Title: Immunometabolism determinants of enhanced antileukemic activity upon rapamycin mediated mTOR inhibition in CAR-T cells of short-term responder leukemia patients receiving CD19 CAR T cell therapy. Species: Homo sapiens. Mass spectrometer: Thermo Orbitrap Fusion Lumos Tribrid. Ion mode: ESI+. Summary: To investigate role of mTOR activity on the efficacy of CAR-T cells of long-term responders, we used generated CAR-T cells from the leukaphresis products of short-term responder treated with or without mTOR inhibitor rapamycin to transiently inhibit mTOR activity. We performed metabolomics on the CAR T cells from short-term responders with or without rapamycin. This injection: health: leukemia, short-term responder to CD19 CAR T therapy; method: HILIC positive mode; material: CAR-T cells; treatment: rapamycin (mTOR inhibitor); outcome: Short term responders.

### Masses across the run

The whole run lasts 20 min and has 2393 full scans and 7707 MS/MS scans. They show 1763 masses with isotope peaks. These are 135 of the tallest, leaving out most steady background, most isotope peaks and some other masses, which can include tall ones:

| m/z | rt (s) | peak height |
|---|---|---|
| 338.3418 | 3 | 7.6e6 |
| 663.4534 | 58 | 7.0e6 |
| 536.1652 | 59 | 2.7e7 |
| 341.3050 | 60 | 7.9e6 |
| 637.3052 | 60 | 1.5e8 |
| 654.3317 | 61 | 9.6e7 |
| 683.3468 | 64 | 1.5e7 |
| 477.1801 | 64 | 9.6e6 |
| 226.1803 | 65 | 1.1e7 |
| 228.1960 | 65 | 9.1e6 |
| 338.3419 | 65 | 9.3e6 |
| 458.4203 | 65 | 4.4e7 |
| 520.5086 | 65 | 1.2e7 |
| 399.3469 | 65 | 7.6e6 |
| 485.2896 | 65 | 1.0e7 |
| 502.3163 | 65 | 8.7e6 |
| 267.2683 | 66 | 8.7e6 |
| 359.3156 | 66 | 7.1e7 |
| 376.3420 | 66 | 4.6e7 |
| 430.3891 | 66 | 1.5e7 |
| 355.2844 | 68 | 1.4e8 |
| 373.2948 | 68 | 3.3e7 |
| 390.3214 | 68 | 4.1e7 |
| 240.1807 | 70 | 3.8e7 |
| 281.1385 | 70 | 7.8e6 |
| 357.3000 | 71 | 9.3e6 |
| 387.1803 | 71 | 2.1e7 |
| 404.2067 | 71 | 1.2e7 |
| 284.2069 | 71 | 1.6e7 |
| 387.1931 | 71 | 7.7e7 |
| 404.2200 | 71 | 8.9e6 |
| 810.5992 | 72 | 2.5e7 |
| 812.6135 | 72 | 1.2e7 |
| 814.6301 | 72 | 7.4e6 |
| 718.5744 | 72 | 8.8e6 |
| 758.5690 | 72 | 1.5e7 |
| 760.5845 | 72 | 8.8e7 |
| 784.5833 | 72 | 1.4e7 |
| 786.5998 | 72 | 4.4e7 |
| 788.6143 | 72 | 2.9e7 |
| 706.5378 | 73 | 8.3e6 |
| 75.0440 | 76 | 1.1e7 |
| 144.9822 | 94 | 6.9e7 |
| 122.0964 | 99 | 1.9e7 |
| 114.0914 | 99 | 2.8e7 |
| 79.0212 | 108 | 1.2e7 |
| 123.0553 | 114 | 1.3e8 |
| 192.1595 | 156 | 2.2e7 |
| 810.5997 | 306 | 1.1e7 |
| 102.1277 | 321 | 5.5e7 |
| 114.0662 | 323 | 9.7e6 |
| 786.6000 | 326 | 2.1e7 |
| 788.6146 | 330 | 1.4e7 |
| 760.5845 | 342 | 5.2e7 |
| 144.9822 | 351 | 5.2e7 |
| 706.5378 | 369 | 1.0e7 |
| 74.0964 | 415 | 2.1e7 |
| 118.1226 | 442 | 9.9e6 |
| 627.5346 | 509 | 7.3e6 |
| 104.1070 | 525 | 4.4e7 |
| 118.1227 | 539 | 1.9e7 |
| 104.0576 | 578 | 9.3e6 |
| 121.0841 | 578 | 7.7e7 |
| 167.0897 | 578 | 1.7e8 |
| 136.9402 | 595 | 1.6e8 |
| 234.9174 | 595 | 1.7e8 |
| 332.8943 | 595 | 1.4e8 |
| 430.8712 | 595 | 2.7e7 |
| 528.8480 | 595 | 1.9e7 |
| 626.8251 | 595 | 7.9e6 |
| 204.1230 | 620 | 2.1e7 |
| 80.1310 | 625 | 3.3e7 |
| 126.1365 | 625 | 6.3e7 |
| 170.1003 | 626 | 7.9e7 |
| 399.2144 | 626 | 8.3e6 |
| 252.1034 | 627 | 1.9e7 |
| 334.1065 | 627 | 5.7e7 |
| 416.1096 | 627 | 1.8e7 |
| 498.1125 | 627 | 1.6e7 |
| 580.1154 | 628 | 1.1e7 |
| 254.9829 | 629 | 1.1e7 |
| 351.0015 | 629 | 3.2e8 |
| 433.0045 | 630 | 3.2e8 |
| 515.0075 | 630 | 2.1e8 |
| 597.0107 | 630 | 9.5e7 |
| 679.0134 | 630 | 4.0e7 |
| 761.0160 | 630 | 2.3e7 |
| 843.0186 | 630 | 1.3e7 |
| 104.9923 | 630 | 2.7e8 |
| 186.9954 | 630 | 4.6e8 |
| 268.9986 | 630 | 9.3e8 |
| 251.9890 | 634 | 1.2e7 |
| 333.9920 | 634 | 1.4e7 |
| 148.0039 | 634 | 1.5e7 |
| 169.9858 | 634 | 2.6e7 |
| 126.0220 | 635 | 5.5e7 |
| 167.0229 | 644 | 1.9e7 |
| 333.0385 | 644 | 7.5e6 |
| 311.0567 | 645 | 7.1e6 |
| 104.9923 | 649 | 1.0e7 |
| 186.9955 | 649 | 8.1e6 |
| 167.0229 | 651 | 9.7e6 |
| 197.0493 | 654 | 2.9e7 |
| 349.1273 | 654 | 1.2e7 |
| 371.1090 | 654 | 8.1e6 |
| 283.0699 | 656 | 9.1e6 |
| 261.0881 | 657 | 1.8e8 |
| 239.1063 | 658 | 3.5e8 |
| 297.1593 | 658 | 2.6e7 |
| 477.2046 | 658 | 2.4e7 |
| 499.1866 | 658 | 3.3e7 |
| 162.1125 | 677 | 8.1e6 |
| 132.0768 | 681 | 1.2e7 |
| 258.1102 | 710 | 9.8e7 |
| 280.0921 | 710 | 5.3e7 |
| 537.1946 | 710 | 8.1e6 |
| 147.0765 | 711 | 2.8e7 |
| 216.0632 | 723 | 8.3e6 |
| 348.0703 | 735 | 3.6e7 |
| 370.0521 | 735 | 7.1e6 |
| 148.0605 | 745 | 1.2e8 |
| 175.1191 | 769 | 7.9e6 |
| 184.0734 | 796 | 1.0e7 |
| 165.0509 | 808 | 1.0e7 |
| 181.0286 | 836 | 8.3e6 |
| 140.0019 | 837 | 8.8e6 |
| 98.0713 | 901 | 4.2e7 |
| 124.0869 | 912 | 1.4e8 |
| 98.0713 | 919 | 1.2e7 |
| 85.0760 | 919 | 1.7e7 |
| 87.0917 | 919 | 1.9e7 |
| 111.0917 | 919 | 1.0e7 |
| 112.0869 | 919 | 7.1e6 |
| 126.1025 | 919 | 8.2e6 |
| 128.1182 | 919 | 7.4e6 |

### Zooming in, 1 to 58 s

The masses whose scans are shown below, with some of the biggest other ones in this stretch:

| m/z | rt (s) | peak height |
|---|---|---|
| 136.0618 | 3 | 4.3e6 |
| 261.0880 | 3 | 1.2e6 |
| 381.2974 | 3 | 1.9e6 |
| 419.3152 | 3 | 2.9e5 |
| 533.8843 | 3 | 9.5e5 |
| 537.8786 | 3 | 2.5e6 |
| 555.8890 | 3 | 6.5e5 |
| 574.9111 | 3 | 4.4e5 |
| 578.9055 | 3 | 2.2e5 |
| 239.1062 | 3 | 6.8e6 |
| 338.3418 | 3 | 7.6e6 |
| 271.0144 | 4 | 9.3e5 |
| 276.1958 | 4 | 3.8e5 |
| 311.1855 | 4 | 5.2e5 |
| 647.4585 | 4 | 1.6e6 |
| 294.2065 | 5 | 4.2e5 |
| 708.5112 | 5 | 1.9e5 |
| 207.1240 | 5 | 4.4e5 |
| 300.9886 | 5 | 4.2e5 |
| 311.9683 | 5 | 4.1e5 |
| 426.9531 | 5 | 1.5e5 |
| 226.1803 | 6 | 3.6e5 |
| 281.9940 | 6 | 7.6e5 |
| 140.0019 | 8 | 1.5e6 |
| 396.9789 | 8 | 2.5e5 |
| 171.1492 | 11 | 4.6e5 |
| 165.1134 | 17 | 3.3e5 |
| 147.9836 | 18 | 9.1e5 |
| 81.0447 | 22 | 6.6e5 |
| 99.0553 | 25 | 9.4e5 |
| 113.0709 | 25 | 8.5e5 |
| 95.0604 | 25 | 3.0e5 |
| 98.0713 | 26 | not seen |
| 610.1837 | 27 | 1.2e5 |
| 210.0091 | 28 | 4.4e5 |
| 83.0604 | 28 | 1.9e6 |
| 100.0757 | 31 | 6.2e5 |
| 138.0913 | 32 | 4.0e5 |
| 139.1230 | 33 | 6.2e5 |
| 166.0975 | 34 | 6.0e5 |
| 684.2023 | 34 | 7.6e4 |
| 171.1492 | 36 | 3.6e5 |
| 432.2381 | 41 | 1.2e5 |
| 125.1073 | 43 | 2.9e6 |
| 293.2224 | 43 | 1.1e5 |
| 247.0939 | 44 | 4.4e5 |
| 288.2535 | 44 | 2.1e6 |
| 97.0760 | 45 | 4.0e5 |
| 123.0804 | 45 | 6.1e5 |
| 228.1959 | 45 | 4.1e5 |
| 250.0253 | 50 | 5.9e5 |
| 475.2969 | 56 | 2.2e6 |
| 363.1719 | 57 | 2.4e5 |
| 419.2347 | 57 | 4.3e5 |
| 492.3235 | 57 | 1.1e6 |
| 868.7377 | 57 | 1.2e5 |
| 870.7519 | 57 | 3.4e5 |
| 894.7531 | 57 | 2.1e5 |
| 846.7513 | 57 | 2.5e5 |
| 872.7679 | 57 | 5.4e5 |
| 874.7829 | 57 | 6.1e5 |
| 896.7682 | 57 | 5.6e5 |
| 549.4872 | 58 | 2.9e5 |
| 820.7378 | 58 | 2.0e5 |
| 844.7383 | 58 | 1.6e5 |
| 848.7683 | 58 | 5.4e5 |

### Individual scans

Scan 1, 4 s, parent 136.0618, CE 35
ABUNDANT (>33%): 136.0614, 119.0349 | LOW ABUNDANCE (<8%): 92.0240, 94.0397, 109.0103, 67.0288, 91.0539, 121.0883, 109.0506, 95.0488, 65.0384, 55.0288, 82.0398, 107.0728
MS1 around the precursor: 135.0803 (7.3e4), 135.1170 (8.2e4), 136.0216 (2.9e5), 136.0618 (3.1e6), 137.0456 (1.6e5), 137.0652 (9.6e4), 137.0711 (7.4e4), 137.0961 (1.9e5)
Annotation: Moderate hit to Adenine, Nc1ncnc2[nH]cnc12; C5H5N5 as [M+H]+. The formula is firmer than the structure.
Peaks: 55.0288 C2H3N2+; 67.0288 C3H3N2+; 82.0398 C3H4N3+; 92.0240 C4H2N3+; 94.0397 C4H4N3+; 109.0506 C4H5N4+; 119.0349 C5H3N4+; 136.0614 precursor

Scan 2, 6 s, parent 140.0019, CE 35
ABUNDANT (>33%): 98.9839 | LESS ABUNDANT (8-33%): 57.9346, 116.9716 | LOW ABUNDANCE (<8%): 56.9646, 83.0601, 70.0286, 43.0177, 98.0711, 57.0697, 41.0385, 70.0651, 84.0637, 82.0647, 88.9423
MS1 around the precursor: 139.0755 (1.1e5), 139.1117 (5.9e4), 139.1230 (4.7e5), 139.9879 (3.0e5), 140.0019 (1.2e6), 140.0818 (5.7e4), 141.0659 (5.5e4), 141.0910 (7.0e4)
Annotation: Reads as inorganic or metal-containing ion.

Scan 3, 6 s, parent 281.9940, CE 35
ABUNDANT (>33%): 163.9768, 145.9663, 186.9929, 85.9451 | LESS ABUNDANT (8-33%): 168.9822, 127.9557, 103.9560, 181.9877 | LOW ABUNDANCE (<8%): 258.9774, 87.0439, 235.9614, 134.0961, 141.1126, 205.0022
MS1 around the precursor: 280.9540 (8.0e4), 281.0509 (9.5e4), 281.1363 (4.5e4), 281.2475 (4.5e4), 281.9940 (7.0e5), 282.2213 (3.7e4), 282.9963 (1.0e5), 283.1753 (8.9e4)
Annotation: Reads as inorganic or metal-containing ion.

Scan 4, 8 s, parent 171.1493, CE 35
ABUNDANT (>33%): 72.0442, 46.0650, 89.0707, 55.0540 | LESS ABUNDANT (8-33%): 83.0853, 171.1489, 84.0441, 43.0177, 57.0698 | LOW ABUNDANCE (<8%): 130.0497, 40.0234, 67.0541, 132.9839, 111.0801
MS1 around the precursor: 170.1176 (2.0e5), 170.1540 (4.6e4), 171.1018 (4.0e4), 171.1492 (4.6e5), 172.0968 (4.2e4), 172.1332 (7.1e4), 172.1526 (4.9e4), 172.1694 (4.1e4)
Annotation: [M+H]+ of C9H18N2O; best candidate, uncertain: 3-Cyclohexyl-1,1-dimethylurea, CN(C)C(=O)NC1CCCCC1. Class: Organic carbonic acids and derivatives.
Candidates for C9H18N2O [M+H]+, with the chance of each: 3-Cyclohexyl-1,1-dimethylurea, CN(C)C(=O)NC1CCCCC1: 50%; none of these: 50%
Peaks: 43.0177 C2H3O+; 46.0650 C2H8N+; 55.0540 C4H7+; 57.0698 C4H9+; 67.0541 C5H7+; 72.0442 C3H6NO+; 83.0853 C6H11+; 84.0441 C4H6NO+; 89.0707 C3H9N2O+; 111.0801 C7H11O+; 171.1489 precursor

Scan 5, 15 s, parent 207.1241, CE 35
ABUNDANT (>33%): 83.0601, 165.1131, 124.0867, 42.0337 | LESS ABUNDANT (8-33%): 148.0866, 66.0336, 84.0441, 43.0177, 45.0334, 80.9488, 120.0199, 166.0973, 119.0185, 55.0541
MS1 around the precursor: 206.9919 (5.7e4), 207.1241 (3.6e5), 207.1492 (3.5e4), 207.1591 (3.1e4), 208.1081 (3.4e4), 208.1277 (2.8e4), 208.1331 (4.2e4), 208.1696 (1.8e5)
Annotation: Composition C10H15N4O+; not identified further.
Peaks: 42.0337 C2H4N+; 43.0177 C2H3O+; 45.0334 C2H5O+; 55.0541 C4H7+; 66.0336 C4H4N+; 83.0601 C4H7N2+; 84.0441 C4H6NO+; 124.0867 C6H10N3+; 148.0866 C8H10N3+; 165.1131 C8H13N4+; 166.0973 C8H12N3O+

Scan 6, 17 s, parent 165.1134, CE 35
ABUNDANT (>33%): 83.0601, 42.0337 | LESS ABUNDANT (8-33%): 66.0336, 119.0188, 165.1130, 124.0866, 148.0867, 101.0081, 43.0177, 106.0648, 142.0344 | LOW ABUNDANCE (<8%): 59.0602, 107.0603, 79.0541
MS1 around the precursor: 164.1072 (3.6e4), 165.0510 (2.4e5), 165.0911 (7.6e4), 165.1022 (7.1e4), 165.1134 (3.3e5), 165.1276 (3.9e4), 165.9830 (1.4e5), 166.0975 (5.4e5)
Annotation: Composition C8H13N4+; not identified further.
Peaks: 42.0337 C2H4N+; 59.0602 C2H7N2+; 66.0336 C4H4N+; 79.0541 C6H7+; 83.0601 C4H7N2+; 106.0648 C7H8N+; 107.0603 C6H7N2+; 124.0866 C6H10N3+; 148.0867 C8H10N3+; 165.1130 precursor

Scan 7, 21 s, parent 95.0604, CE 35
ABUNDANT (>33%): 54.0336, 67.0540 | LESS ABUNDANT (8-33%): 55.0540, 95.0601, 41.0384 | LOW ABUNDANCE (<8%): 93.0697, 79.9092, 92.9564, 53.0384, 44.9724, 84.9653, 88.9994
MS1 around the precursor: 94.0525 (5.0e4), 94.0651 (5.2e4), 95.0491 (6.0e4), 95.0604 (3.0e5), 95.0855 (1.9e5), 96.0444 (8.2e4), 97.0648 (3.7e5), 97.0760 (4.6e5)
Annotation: Composition C5H7N2+; not identified further.
Peaks: 41.0384 C3H5+; 53.0384 C4H5+; 54.0336 C3H4N+; 55.0540 C4H7+; 95.0601 precursor

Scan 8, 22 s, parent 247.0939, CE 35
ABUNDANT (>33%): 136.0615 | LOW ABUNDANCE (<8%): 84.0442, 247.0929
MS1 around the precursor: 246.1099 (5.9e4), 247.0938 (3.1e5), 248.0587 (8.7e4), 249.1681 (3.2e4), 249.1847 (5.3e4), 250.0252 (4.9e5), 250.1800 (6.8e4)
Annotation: Composition C10H11N6O2+; not identified further.
Candidates for C10H10N6O2 [M+H]+, with the chance of each: Nc1ncnc2c1ncn2C1CCC(=O)NC1=O (in silico): 9%; O=C1CCC(C(=O)Nc2ncnc3nc[nH]c23)N1 (in silico): 6%; none of these: 85%
Peaks: 136.0615 C5H6N5+; 247.0929 precursor

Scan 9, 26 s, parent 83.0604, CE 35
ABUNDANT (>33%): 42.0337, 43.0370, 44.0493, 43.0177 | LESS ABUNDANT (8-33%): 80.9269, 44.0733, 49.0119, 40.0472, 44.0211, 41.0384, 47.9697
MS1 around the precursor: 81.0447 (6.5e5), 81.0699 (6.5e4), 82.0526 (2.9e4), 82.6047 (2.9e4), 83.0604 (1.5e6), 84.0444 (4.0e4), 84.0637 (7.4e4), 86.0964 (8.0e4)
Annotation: Composition C4H7N2+; not identified further. Some main peaks are unassigned, so the spectrum may be mixed.

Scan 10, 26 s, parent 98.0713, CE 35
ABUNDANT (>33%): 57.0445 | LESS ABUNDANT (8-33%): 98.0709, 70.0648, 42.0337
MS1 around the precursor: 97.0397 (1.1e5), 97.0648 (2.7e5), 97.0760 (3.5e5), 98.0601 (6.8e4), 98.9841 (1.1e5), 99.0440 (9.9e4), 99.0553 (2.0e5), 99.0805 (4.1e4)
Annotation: Composition C4H8N3+; not identified further.
Peaks: 42.0337 C2H4N+; 57.0445 C2H5N2+; 98.0709 precursor

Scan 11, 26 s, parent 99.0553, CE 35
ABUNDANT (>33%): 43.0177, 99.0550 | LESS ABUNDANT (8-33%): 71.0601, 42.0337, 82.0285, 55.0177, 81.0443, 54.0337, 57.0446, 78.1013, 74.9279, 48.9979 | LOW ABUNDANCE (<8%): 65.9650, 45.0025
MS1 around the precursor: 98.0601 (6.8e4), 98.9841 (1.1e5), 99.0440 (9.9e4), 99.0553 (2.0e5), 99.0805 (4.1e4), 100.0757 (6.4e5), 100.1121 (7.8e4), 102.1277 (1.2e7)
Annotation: Ion C4H7N2O+, likely [M+H]+ of C4H6N2O; structure open. The spectrum may be mixed.
Candidates for C4H6N2O [M+H]+, with the chance of each: 4-amino-1H-pyrrol-3-ol, Nc1c[nH]cc1O: 13%; NC1=NCCC1=O (in silico): 12%; 5-amino-3,4-dihydropyrrol-2-one, NC1=NC(=O)CC1: 4%; 5-amino-2,4-dihydropyrrol-3-one, NC1=NCC(=O)C1: 4%; none of these: 67%
Peaks: 42.0337 C2H4N+; 43.0177 C2H3O+; 54.0337 C3H4N+; 55.0177 C3H3O+; 57.0446 C2H5N2+; 71.0601 C3H7N2+; 81.0443 C4H5N2+; 82.0285 C4H4NO+; 99.0550 precursor

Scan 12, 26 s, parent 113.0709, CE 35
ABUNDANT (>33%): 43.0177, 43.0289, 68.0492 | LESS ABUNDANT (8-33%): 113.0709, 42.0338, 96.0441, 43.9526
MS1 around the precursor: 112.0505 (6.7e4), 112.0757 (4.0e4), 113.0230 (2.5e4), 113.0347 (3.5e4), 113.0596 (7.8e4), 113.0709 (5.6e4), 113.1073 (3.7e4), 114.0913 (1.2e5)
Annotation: Composition C5H9N2O+; not identified further.
Peaks: 42.0338 C2H4N+; 43.0177 C2H3O+; 68.0492 C4H6N+; 96.0441 C5H6NO+; 113.0709 precursor

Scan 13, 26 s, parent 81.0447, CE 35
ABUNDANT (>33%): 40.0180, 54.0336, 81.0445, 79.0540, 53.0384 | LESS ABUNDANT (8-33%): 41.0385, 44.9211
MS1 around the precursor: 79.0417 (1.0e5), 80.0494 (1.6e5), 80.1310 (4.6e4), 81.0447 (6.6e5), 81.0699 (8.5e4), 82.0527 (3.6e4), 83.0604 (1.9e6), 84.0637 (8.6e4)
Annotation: Composition C4H5N2+; not identified further.
Peaks: 40.0180 C2H2N+; 41.0385 C3H5+; 54.0336 C3H4N+; 81.0445 precursor

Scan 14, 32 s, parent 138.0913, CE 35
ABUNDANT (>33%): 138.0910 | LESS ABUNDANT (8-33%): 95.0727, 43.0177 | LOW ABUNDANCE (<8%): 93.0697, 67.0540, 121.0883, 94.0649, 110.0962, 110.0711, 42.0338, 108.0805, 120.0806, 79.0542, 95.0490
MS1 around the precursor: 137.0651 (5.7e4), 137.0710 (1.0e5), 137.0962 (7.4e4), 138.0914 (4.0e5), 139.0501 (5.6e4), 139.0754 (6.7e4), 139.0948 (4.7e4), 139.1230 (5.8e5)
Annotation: Composition C8H12NO+; not identified further.
Peaks: 42.0338 C2H4N+; 43.0177 C2H3O+; 67.0540 C5H7+; 79.0542 C6H7+; 93.0697 C7H9+; 94.0649 C6H8N+; 95.0490 C6H7O+; 108.0805 C7H10N+; 110.0962 C7H12N+; 120.0806 C8H10N+; 121.0883 C8H11N+•; 138.0910 precursor

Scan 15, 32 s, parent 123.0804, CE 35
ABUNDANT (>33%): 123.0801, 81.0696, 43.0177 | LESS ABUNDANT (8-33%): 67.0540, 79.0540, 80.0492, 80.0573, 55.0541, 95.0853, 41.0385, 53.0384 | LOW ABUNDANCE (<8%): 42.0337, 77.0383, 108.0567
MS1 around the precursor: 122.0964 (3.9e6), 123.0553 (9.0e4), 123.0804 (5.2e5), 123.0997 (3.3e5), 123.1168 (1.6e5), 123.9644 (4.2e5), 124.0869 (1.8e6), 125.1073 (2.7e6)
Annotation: Composition C8H11O+; not identified further. Possibly formed in the source.
Peaks: 41.0385 C3H5+; 43.0177 C2H3O+; 53.0384 C4H5+; 55.0541 C4H7+; 67.0540 C5H7+; 77.0383 C6H5+; 79.0540 C6H7+; 81.0696 C6H9+; 95.0853 C7H11+; 108.0567 C7H8O+•; 123.0801 precursor

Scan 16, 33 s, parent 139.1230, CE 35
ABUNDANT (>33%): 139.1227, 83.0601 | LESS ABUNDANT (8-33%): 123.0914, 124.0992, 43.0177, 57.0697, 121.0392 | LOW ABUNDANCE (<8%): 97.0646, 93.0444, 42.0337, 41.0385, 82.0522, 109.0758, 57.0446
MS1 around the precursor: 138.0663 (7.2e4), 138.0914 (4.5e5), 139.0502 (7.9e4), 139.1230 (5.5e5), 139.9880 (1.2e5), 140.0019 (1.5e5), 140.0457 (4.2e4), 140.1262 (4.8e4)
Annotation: Composition C8H15N2+; not identified further.
Candidates, with the chance of each: 5-tert-butyl-2-methyl-1H-imidazole, Cc1ncc(C(C)(C)C)[nH]1 as [M+H]+: 5%; C4mim, CCCCn1cc[n+](C)c1 as [M]+: 4%; 2-tert-butyl-1,4-dihydropyrazine, CC(C)(C)C1=CNC=CN1 as [M+H]+: 3%; none of these: 88%
Peaks: 41.0385 C3H5+; 42.0337 C2H4N+; 57.0446 C2H5N2+; 57.0697 C4H9+; 83.0601 C4H7N2+; 109.0758 C6H9N2+; 123.0914 C7H11N2+; 139.1227 precursor

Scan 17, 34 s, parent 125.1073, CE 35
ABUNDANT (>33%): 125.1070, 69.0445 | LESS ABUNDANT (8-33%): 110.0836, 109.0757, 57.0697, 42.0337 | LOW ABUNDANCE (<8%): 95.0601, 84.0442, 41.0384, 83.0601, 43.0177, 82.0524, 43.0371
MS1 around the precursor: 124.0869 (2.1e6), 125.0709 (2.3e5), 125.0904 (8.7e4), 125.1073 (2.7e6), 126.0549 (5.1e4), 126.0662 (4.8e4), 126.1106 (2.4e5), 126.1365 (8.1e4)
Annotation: Composition C7H13N2+; not identified further.
Peaks: 41.0384 C3H5+; 42.0337 C2H4N+; 57.0697 C4H9+; 69.0445 C3H5N2+; 83.0601 C4H7N2+; 95.0601 C5H7N2+; 109.0757 C6H9N2+; 125.1070 precursor

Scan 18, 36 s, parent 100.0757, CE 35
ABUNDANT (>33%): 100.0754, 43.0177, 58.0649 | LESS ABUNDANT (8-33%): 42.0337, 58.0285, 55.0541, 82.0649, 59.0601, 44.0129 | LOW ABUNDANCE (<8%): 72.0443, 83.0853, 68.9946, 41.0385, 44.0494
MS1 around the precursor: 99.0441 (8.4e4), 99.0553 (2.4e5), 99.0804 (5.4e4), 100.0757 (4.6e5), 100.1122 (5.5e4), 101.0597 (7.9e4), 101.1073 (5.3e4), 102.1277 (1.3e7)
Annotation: Composition C5H10NO+; not identified further. Class: Organooxygen compounds.
Peaks: 41.0385 C3H5+; 42.0337 C2H4N+; 43.0177 C2H3O+; 44.0129 CH2NO+; 44.0494 C2H6N+; 55.0541 C4H7+; 58.0285 C2H4NO+; 58.0649 C3H8N+; 72.0443 C3H6NO+; 82.0649 C5H8N+; 100.0754 precursor

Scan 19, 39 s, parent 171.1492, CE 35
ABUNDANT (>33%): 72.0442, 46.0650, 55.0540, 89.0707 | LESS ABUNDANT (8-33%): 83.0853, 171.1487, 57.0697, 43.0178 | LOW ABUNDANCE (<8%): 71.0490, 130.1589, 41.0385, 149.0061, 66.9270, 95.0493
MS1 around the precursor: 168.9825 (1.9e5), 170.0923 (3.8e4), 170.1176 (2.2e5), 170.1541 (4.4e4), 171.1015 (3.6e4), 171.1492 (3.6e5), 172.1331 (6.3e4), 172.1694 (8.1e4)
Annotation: 3-Cyclohexyl-1,1-dimethylurea, CN(C)C(=O)NC1CCCCC1 or a close isomer (C9H18N2O, [M+H]+). Class: Organic carbonic acids and derivatives.
Candidates for C9H18N2O [M+H]+, with the chance of each: 3-Cyclohexyl-1,1-dimethylurea, CN(C)C(=O)NC1CCCCC1: 50%; none of these: 50%
Peaks: 41.0385 C3H5+; 43.0178 C2H3O+; 46.0650 C2H8N+; 55.0540 C4H7+; 57.0697 C4H9+; 71.0490 C4H7O+; 72.0442 C3H6NO+; 83.0853 C6H11+; 89.0707 C3H9N2O+; 171.1487 precursor

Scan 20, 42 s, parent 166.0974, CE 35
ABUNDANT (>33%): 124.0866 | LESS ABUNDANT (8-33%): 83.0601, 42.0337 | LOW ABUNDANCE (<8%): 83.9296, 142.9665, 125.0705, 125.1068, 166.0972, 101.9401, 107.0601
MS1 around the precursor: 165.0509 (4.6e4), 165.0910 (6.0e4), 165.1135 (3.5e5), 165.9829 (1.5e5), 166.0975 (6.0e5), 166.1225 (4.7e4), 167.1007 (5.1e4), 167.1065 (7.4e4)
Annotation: Ion C8H12N3O+, likely [M+H]+ of C8H11N3O; structure open.
Peaks: 42.0337 C2H4N+; 83.0601 C4H7N2+; 124.0866 C6H10N3+; 125.0705 C6H9N2O+; 166.0972 precursor

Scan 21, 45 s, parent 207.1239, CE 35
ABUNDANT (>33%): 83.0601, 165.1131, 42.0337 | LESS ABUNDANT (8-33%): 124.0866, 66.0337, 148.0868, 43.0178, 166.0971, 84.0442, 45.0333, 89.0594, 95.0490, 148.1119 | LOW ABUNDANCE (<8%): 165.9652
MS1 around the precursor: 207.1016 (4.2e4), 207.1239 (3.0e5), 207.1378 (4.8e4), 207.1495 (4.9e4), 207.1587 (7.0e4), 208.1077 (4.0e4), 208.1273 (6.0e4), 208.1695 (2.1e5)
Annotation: Composition C10H15N4O+; not identified further.
Peaks: 42.0337 C2H4N+; 43.0178 C2H3O+; 45.0333 C2H5O+; 66.0337 C4H4N+; 83.0601 C4H7N2+; 84.0442 C4H6NO+; 95.0490 C6H7O+; 124.0866 C6H10N3+; 148.0868 C8H10N3+; 165.1131 C8H13N4+; 166.0971 C8H12N3O+

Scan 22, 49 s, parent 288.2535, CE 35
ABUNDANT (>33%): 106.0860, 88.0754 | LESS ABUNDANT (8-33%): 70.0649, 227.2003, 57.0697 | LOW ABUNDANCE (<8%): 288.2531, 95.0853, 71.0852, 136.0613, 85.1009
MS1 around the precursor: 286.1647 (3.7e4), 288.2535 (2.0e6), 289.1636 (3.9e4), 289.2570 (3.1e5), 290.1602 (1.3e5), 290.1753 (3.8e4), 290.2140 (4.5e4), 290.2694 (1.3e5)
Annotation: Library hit: Lauryl diethanolamide; C16H33NO3; [M+H]+; CCCCCCCCCCCC(=O)N(CCO)CCO. Chain, branch and double-bond positions are not determined.
Peaks: 57.0697 C4H9+; 70.0649 C4H8N+; 71.0852 C5H11+; 85.1009 C6H13+; 88.0754 C4H10NO+; 95.0853 C7H11+; 106.0860 C4H12NO2+; 227.2003 C14H27O2+; 288.2531 precursor

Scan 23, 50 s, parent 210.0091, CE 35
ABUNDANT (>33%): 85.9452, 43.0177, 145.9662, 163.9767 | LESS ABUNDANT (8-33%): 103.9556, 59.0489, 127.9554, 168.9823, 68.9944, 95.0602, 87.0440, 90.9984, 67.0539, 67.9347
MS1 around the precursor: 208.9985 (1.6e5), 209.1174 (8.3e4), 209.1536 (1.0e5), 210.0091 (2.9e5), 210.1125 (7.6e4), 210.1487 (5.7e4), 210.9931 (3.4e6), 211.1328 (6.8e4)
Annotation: Probably not a sample metabolite as such: iron adduct ion, FeC7H10N2O2+.

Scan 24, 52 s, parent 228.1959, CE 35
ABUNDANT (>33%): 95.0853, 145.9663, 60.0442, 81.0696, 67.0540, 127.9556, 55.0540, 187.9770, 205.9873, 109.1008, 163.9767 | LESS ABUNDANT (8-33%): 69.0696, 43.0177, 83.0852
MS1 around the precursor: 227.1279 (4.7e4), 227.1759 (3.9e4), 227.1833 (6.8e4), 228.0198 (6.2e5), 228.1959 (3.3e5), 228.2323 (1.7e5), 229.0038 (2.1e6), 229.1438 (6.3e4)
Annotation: Composition C13H26NO2+; not identified further.
Peaks: 43.0177 C2H3O+; 55.0540 C4H7+; 60.0442 C2H6NO+; 67.0540 C5H7+; 69.0696 C5H9+; 81.0696 C6H9+; 83.0852 C6H11+; 95.0853 C7H11+; 109.1008 C8H13+

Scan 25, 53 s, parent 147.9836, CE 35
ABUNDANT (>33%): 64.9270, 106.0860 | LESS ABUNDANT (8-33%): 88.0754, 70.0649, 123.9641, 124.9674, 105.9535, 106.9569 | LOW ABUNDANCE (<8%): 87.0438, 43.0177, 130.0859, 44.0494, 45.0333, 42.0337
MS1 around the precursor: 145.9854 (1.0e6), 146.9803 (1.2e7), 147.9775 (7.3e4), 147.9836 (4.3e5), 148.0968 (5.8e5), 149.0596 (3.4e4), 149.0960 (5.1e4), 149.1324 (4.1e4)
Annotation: No confident match or formula. The spectrum may be mixed.

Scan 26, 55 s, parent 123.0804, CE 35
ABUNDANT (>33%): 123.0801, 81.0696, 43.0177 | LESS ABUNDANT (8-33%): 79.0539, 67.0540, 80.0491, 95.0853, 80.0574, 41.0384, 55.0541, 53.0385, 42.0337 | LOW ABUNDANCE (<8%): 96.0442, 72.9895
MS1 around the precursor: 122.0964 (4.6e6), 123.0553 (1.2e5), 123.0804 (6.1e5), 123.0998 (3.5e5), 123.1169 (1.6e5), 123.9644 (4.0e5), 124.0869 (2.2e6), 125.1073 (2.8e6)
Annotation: Composition C8H11O+; not identified further.
Peaks: 41.0384 C3H5+; 43.0177 C2H3O+; 53.0385 C4H5+; 55.0541 C4H7+; 67.0540 C5H7+; 79.0539 C6H7+; 81.0696 C6H9+; 95.0853 C7H11+; 123.0801 precursor

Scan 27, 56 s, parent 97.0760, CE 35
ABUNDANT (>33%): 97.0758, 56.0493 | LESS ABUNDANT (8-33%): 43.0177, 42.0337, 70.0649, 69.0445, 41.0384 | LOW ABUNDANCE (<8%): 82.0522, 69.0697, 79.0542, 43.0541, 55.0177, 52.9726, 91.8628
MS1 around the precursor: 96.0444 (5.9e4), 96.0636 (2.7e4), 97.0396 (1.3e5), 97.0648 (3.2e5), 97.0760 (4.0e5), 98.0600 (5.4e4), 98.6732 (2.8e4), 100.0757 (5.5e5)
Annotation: Composition C5H9N2+; not identified further.
Peaks: 41.0384 C3H5+; 42.0337 C2H4N+; 43.0541 C3H7+; 56.0493 C3H6N+; 69.0445 C3H5N2+; 70.0649 C4H8N+; 97.0758 precursor

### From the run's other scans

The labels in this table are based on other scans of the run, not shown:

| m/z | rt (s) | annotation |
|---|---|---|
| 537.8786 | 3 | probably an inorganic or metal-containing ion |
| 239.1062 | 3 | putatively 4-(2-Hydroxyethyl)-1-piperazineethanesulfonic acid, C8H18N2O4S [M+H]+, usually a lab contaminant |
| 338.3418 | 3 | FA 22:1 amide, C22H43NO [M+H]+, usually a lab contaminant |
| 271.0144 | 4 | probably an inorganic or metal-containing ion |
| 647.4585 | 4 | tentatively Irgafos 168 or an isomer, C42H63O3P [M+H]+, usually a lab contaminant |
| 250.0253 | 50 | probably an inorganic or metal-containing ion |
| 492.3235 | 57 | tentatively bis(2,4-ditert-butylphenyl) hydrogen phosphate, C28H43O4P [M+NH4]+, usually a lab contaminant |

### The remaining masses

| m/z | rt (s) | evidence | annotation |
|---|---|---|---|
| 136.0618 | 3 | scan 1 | tentatively Adenine or an isomer, C5H5N5 [M+H]+ |
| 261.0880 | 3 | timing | probably [M+Na]+ of the molecule that gives 239.1062 (C8H18N2O4S), usually a lab contaminant |
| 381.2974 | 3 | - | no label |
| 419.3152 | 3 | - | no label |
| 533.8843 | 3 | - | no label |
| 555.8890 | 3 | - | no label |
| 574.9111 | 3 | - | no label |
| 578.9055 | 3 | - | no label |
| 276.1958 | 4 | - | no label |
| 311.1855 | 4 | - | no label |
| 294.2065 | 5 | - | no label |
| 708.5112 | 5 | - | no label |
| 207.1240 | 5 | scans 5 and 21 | C10H15N4O+ |
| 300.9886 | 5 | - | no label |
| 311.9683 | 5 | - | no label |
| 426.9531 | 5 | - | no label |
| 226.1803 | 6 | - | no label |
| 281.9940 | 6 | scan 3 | probably an inorganic or metal-containing ion |
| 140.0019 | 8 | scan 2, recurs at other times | probably an inorganic or metal-containing ion (perhaps background, or a peak's tail) |
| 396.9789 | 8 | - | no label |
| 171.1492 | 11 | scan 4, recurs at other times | tentatively 3-Cyclohexyl-1,1-dimethylurea, C9H18N2O [M+H]+ (perhaps background, or a peak's tail) |
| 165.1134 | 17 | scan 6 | C8H13N4+ |
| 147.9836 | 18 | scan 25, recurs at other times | no label (perhaps background, or a peak's tail) |
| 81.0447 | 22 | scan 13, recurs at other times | C4H5N2+ (perhaps background, or a peak's tail) |
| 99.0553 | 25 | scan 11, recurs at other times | probably C4H6N2O [M+H]+ (the spectrum may be mixed) (perhaps background, or a peak's tail) |
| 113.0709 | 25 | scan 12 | C5H9N2O+ |
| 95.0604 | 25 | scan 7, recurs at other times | C5H7N2+ (perhaps background, or a peak's tail) |
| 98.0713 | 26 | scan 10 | C4H8N3+ (not in the survey scan, so doubtful) |
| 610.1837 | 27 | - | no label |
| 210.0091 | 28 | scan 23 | probably an iron adduct ion |
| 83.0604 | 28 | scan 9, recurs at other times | probably C4H7N2+ (the spectrum may be mixed) (perhaps background, or a peak's tail) |
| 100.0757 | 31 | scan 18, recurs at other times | C5H10NO+ (perhaps background, or a peak's tail) |
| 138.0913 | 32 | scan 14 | C8H12NO+ |
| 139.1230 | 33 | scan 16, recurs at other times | C8H15N2+ (perhaps background, or a peak's tail) |
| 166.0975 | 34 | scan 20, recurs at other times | probably C8H11N3O [M+H]+ (perhaps background, or a peak's tail) |
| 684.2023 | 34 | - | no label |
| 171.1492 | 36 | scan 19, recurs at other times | 3-Cyclohexyl-1,1-dimethylurea or an isomer, C9H18N2O [M+H]+ (perhaps background, or a peak's tail) |
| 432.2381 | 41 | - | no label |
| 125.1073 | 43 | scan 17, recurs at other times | C7H13N2+ (perhaps background, or a peak's tail) |
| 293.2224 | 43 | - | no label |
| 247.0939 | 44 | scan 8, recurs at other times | C10H11N6O2+ (perhaps background, or a peak's tail) |
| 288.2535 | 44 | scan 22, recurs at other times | putatively Lauryl diethanolamide or an isomer, C16H33NO3 [M+H]+, usually a lab contaminant (perhaps background, or a peak's tail) |
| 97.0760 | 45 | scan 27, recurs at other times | C5H9N2+ (perhaps background, or a peak's tail) |
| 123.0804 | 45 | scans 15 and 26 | C8H11O+ |
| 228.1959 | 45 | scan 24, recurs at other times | C13H26NO2+ (perhaps background, or a peak's tail) |
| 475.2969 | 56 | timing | probably [M+H]+ of the molecule that gives 492.3235 (C28H43O4P), usually a lab contaminant |
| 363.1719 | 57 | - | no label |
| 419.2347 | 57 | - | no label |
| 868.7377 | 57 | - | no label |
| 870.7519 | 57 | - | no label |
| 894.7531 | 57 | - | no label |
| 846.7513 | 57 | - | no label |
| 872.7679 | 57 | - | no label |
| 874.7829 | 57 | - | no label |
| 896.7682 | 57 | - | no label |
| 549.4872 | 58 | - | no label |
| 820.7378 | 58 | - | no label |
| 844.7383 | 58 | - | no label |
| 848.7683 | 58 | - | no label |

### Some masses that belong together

- At 3 s, 2 masses probably come from one molecule, putatively 4-(2-Hydroxyethyl)-1-piperazineethanesulfonic acid (C8H18N2O4S), usually a lab contaminant: 239.1062 [M+H]+ and 261.0880 [M+Na]+.
- At 57 s, 2 masses probably come from one molecule, tentatively bis(2,4-ditert-butylphenyl) hydrogen phosphate (C28H43O4P), usually a lab contaminant: 492.3235 [M+NH4]+ and 475.2969 [M+H]+.